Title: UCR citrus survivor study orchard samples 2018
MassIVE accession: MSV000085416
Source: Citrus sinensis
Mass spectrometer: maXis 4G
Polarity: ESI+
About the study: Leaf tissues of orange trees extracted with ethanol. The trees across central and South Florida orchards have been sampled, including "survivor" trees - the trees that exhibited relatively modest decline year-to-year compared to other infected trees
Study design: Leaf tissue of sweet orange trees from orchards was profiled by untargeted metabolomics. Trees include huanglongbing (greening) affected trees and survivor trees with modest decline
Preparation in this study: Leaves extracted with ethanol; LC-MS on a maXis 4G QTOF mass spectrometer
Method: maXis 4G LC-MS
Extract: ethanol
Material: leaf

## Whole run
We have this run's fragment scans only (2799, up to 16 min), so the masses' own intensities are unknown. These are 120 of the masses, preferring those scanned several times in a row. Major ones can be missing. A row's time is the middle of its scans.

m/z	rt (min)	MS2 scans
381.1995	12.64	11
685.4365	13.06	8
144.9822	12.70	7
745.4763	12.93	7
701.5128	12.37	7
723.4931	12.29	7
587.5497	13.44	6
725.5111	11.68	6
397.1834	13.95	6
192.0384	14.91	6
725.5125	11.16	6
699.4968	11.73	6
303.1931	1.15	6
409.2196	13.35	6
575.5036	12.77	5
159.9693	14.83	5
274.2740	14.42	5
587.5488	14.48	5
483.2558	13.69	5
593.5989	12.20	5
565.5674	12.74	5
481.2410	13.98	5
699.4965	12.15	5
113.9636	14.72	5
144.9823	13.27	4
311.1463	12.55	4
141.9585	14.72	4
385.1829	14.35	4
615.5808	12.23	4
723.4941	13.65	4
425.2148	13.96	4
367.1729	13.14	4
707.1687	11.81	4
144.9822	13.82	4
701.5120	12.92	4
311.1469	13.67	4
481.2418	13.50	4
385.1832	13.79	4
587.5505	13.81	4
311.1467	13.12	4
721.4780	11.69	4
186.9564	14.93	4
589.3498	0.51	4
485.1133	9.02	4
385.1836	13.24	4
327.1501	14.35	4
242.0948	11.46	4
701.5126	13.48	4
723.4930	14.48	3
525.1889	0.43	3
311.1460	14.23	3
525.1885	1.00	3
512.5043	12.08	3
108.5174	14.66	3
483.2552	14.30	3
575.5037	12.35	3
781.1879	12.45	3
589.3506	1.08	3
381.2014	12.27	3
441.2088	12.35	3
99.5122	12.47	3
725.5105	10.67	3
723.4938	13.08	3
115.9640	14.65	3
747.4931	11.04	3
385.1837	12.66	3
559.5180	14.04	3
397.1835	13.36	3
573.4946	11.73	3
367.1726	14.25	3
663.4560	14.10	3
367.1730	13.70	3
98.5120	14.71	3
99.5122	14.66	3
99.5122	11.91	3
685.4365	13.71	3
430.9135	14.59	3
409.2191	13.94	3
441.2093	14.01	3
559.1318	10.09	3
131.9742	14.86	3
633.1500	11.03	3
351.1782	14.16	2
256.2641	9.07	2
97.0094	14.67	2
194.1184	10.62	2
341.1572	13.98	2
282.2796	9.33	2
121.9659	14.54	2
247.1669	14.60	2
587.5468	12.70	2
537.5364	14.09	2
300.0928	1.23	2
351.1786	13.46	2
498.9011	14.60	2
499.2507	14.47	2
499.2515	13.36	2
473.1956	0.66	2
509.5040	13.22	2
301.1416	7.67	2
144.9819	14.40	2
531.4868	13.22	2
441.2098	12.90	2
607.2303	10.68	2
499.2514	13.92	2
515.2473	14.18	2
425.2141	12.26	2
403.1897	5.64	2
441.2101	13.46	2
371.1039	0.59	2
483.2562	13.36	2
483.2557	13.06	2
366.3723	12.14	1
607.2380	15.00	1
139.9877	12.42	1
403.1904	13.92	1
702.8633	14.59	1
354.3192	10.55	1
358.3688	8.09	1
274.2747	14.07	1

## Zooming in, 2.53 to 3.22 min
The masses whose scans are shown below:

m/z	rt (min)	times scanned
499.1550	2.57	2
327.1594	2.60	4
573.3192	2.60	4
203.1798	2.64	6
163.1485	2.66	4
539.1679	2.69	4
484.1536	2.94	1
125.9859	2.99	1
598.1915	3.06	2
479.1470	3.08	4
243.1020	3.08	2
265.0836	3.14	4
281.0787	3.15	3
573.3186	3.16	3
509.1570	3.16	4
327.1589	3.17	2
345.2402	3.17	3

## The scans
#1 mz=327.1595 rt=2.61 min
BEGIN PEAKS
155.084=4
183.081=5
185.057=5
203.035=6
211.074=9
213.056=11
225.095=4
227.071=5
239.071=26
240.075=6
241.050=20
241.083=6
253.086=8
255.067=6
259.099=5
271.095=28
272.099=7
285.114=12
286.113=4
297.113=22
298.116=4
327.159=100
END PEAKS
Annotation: Composition C20H23O4+; not identified further. This scan alone may not settle the call.
Chance of each structure for C20H22O4 [M+H]+: Dentatin, C=CC(C)(C)c1c2c(c(OC)c3ccc(=O)oc13)C=CC(C)(C)O2 (0.26); CC=CCc1c(C=Cc2ccc(O)c(OC)c2)cc(O)cc1OC (0.12); COc1cc(C=Cc2cc(O)c(CC=C(C)C)c(O)c2)ccc1O (0.08); none of these (0.54)
Peak assignments: 183.081: C13H11O+; 213.056: C13H9O3+; 227.071: C14H11O3+; 239.071: C15H11O3+ (C5H12O lost); 241.050: C14H9O4+ (C6H14 lost); 253.086: C16H13O3+ (C4H10O lost); 285.114: C17H17O4+ (C3H6 lost); 297.113: C18H17O4+ (C2H6 lost); 327.159: precursor

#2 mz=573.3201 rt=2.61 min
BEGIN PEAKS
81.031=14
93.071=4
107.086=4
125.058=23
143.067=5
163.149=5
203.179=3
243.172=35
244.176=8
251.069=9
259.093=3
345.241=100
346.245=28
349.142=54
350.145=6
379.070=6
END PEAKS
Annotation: Ion formula probably C34H46NaO6+.
Peak assignments: 81.031: C3H6NaO+; 107.086: C8H11+; 125.058: C5H10NaO2+; 143.067: C5H12NaO3+; 163.149: C12H19+; 243.172: C15H24NaO+; 251.069: C14H12NaO3+

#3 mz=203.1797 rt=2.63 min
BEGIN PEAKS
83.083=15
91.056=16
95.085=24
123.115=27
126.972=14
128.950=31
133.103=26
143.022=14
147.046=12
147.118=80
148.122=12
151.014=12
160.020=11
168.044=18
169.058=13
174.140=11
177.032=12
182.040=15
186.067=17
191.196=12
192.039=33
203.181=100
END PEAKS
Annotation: Ion formula probably C15H23+. This scan alone may not settle the call. Much of the strong signal is not assigned to this ion.

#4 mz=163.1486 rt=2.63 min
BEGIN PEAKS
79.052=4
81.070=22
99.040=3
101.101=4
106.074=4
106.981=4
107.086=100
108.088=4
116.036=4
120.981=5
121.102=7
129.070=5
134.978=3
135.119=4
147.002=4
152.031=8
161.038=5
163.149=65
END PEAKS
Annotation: Composition C12H19+; not identified further. This scan alone may not settle the call.
Peak assignments: 81.070: C6H9+ (C6H10 lost); 107.086: C8H11+ (C4H8 lost); 121.102: C9H13+ (C3H6 lost); 163.149: precursor

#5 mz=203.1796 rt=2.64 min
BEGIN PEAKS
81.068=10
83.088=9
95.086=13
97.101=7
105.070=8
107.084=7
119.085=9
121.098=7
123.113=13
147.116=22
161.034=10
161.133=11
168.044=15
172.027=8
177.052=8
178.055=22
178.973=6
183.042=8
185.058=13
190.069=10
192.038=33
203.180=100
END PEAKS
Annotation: Composition C15H23+; not identified further.

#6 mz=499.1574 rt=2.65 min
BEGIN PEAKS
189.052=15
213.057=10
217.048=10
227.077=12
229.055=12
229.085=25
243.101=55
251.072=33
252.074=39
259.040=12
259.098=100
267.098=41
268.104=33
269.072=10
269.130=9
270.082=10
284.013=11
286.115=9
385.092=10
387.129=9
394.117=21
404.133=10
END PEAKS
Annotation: Ion formula probably C24H28NaO10+.
Peak assignments: 189.052: C9H10NaO3+; 217.048: C10H10NaO4+; 227.077: C7H15O8+; 229.055: C6H13O9+; 229.085: C14H13O3+; 243.101: C15H15O3+; 251.072: C16H11O3+; 259.098: C15H15O4+; 267.098: C15H16NaO3+; 284.013: C9H9NaO9+•; 387.129: C17H23O10+

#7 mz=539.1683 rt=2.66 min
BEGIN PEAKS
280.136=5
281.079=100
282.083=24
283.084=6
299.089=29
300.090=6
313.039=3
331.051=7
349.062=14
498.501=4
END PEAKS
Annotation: Composition C30H28NaO8+; not identified further. This scan alone may not settle the call.
Peak assignments: 281.079: C15H14NaO4+; 299.089: C15H16NaO5+

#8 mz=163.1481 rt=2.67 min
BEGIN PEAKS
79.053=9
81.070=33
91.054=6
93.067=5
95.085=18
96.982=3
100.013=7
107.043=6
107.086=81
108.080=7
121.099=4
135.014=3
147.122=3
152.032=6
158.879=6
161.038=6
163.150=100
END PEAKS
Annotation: Composition C12H19+; not identified further. This scan alone may not settle the call.
Peak assignments: 81.070: C6H9+ (C6H10 lost); 91.054: C7H7+ (C5H12 lost); 95.085: C7H11+ (C5H8 lost); 107.086: C8H11+ (C4H8 lost); 163.150: precursor

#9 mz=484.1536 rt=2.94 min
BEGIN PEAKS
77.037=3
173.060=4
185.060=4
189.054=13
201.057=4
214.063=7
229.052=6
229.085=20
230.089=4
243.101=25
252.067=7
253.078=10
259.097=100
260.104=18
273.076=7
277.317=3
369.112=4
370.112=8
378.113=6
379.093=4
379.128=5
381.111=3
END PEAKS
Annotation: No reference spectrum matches. Candidate ion formulas, none certain: C24H26N3O6S+, score 0.15.

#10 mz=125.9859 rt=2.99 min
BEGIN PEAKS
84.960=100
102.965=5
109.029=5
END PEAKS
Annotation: Likely calcium adduct ion: CaC3H4NO2+. This scan alone may not settle the call.

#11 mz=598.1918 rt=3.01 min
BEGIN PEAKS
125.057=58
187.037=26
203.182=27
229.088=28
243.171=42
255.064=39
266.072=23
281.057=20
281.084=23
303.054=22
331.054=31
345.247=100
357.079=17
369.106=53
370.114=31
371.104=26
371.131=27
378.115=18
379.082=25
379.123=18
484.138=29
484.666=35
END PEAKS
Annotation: Ion formula probably C28H33NNaO12+. This ion alone may not settle the call.
Peak assignments: 125.057: C5H10NaO2+; 187.037: C9H8NaO3+; 229.088: C17H11N+•; 243.171: C15H24NaO+; 255.064: C15H11O4+; 281.057: C18H10NaO2+; 281.084: C8H18NaO9+; 331.054: C12H13NO10+•; 357.079: C13H18NaO10+; 369.106: C16H19NO9+•; 370.114: C16H20NO9+; 371.131: C15H24NaO9+; 379.082: C21H15O7+

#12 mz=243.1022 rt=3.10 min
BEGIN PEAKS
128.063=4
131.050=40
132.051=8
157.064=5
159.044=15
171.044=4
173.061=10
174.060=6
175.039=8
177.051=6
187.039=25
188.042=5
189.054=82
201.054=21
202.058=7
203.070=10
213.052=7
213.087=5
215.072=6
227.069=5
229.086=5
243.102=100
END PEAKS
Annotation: Composition C15H15O3+; not identified further.
Peak assignments: 131.050: C9H7O+; 157.064: C11H9O+ (C4H6O2 lost); 159.044: C10H7O2+ (C5H8O lost); 171.044: C11H7O2+ (C4H8O lost); 173.061: C11H9O2+ (C4H6O lost); 175.039: C10H7O3+ (C5H8 lost); 187.039: C11H7O3+ (C4H8 lost); 189.054: C11H9O3+ (C4H6 lost); 201.054: C12H9O3+ (C3H6 lost); 203.070: C12H11O3+ (C3H4 lost); 229.086: C14H13O3+ (CH2 lost); 243.102: precursor

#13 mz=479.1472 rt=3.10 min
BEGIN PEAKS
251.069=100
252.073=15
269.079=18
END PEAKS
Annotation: Composition C28H24NaO6+; not identified further. Likely class: Coumarins and derivatives.
Peak assignments: 269.079: C14H14NaO4+

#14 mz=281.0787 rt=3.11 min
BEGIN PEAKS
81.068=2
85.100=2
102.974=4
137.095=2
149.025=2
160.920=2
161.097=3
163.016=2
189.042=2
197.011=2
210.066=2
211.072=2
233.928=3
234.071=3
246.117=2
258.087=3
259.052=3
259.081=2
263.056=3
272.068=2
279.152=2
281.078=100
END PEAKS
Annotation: Ion formula probably C15H14NaO4+. This scan alone may not settle the call.

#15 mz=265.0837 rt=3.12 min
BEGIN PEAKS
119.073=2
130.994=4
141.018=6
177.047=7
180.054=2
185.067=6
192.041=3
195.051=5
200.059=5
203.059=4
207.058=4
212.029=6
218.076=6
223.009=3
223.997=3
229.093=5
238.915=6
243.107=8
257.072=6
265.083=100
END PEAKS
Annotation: Ion formula probably C15H14NaO3+. This scan alone may not settle the call.

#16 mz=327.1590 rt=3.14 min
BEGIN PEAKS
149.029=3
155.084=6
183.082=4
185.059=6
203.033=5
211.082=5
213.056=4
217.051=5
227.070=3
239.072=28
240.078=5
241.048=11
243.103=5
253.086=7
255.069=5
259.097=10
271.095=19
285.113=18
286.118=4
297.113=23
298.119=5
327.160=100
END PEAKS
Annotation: Likely formula C20H22O4 ([M+H]+, ion C20H23O4+).
Chance of each structure for C20H22O4 [M+H]+: Dentatin, C=CC(C)(C)c1c2c(c(OC)c3ccc(=O)oc13)C=CC(C)(C)O2 (0.29); C=CC(C)(C)c1c(OC)c2c(c3ccc(=O)oc13)OC(C)(C)C=C2 (0.17); none of these (0.54)
Peak assignments: 185.059: C12H9O2+; 213.056: C13H9O3+; 217.051: C12H9O4+; 227.070: C14H11O3+; 243.103: C15H15O3+ (C5H8O lost); 253.086: C16H13O3+ (C4H10O lost); 259.097: C15H15O4+ (C5H8 lost); 271.095: C16H15O4+ (C4H8 lost); 285.113: C17H17O4+ (C3H6 lost); 297.113: C18H17O4+ (C2H6 lost); 298.119: C18H18O4+•; 327.160: precursor

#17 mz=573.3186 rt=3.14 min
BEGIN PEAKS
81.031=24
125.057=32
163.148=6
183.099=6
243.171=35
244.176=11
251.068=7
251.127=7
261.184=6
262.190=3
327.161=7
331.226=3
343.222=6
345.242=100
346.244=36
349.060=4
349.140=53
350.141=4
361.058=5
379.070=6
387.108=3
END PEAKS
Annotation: Ion formula probably C34H46NaO6+.
Peak assignments: 81.031: C3H6NaO+; 125.057: C5H10NaO2+; 163.148: C12H19+; 183.099: C8H16NaO3+; 251.068: C14H12NaO3+; 251.127: C12H20NaO4+; 261.184: C15H26NaO2+; 327.161: C20H23O4+; 349.140: C20H22NaO4+

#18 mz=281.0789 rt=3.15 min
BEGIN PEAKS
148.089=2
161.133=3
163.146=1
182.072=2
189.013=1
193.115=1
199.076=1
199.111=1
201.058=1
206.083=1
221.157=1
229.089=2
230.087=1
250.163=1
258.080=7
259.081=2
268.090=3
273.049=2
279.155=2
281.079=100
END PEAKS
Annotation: Ion formula probably C15H14NaO4+. This scan alone may not settle the call.

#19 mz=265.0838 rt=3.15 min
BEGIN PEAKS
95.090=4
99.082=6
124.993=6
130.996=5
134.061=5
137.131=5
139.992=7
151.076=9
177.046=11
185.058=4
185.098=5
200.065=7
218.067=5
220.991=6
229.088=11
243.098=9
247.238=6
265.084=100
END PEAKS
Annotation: Ion formula probably C15H14NaO3+. This scan alone may not settle the call.

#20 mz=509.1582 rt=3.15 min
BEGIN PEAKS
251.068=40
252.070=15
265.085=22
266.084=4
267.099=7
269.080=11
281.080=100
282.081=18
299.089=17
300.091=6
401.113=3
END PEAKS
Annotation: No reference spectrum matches. Candidate ion formulas, none certain: C23H29N2O9S+, score 0.09.

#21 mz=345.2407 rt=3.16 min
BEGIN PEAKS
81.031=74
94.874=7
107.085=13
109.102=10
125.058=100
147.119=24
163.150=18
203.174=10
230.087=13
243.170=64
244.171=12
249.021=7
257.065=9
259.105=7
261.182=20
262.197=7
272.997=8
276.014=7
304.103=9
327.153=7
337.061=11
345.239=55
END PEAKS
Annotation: Ion formula probably C20H34NaO3+.
Peak assignments: 81.031: C3H6NaO+; 109.102: C8H13+; 125.058: C5H10NaO2+; 261.182: C15H26NaO2+ (C5H8O lost); 345.239: precursor

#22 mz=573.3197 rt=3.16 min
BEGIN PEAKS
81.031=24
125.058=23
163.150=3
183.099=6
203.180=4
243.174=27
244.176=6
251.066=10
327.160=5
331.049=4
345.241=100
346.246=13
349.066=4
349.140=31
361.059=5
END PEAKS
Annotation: Ion formula probably C34H46NaO6+.
Peak assignments: 81.031: C3H6NaO+; 125.058: C5H10NaO2+; 183.099: C8H16NaO3+; 243.174: C17H23O+; 327.160: C20H23O4+; 345.241: C20H34NaO3+; 349.140: C20H22NaO4+

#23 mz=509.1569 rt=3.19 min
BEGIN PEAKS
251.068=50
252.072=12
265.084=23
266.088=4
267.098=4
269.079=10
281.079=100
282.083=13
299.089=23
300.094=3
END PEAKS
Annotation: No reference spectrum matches. Candidate ion formulas, none certain: C27H29N2O4S2+, score 0.13.

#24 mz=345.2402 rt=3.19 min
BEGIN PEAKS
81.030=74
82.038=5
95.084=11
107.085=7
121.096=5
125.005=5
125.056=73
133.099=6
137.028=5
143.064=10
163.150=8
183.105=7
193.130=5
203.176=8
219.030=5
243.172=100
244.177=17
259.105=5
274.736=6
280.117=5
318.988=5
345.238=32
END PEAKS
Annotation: Ion formula probably C20H34NaO3+. This scan alone may not settle the call.

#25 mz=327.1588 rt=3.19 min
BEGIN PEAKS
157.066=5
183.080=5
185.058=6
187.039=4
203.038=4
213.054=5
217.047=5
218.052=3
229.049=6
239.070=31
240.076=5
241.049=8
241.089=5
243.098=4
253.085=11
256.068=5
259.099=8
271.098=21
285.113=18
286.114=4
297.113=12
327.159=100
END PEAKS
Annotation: Likely formula C20H22O4 ([M+H]+, ion C20H23O4+).
Chance of each structure for C20H22O4 [M+H]+: Dentatin, C=CC(C)(C)c1c2c(c(OC)c3ccc(=O)oc13)C=CC(C)(C)O2 (0.29); C=CC(C)(C)c1c(OC)c2c(c3ccc(=O)oc13)OC(C)(C)C=C2 (0.17); none of these (0.54)
Peak assignments: 183.080: C13H11O+; 187.039: C11H7O3+; 213.054: C13H9O3+; 229.049: C13H9O4+ (C7H14 lost); 239.070: C15H11O3+ (C5H12O lost); 241.049: C14H9O4+ (C6H14 lost); 253.085: C16H13O3+ (C4H10O lost); 271.098: C16H15O4+ (C4H8 lost); 285.113: C17H17O4+ (C3H6 lost); 297.113: C18H17O4+ (C2H6 lost); 327.159: precursor

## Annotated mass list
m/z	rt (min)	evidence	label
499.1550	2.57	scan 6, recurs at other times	tentatively C24H28NaO10+ (perhaps background, or a peak's tail)
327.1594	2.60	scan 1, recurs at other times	probably C20H23O4+ (perhaps background, or a peak's tail)
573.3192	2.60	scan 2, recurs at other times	tentatively C34H46NaO6+ (perhaps background, or a peak's tail)
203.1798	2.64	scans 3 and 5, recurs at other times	tentatively C15H23+ (the spectrum may be mixed) (perhaps background, or a peak's tail)
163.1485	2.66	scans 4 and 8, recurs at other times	probably C12H19+ (perhaps background, or a peak's tail)
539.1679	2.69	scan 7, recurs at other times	probably C30H28NaO8+ (perhaps background, or a peak's tail)
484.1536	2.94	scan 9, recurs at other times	unassigned (perhaps background, or a peak's tail)
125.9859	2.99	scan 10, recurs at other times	probably a calcium adduct ion (perhaps background, or a peak's tail)
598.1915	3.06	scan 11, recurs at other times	tentatively C28H33NNaO12+ (perhaps background, or a peak's tail)
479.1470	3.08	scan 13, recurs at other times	C28H24NaO6+ (perhaps background, or a peak's tail)
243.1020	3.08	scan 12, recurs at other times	C15H15O3+ (perhaps background, or a peak's tail)
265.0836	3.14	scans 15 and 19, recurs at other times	tentatively C15H14NaO3+ (perhaps background, or a peak's tail)
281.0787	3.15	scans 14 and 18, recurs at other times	tentatively C15H14NaO4+ (perhaps background, or a peak's tail)
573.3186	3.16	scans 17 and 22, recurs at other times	tentatively C34H46NaO6+ (perhaps background, or a peak's tail)
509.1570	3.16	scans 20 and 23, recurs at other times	unassigned (perhaps background, or a peak's tail)
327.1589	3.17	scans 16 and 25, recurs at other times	probably C20H22O4 [M+H]+ (perhaps background, or a peak's tail)
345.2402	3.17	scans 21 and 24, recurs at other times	tentatively C20H34NaO3+ (perhaps background, or a peak's tail)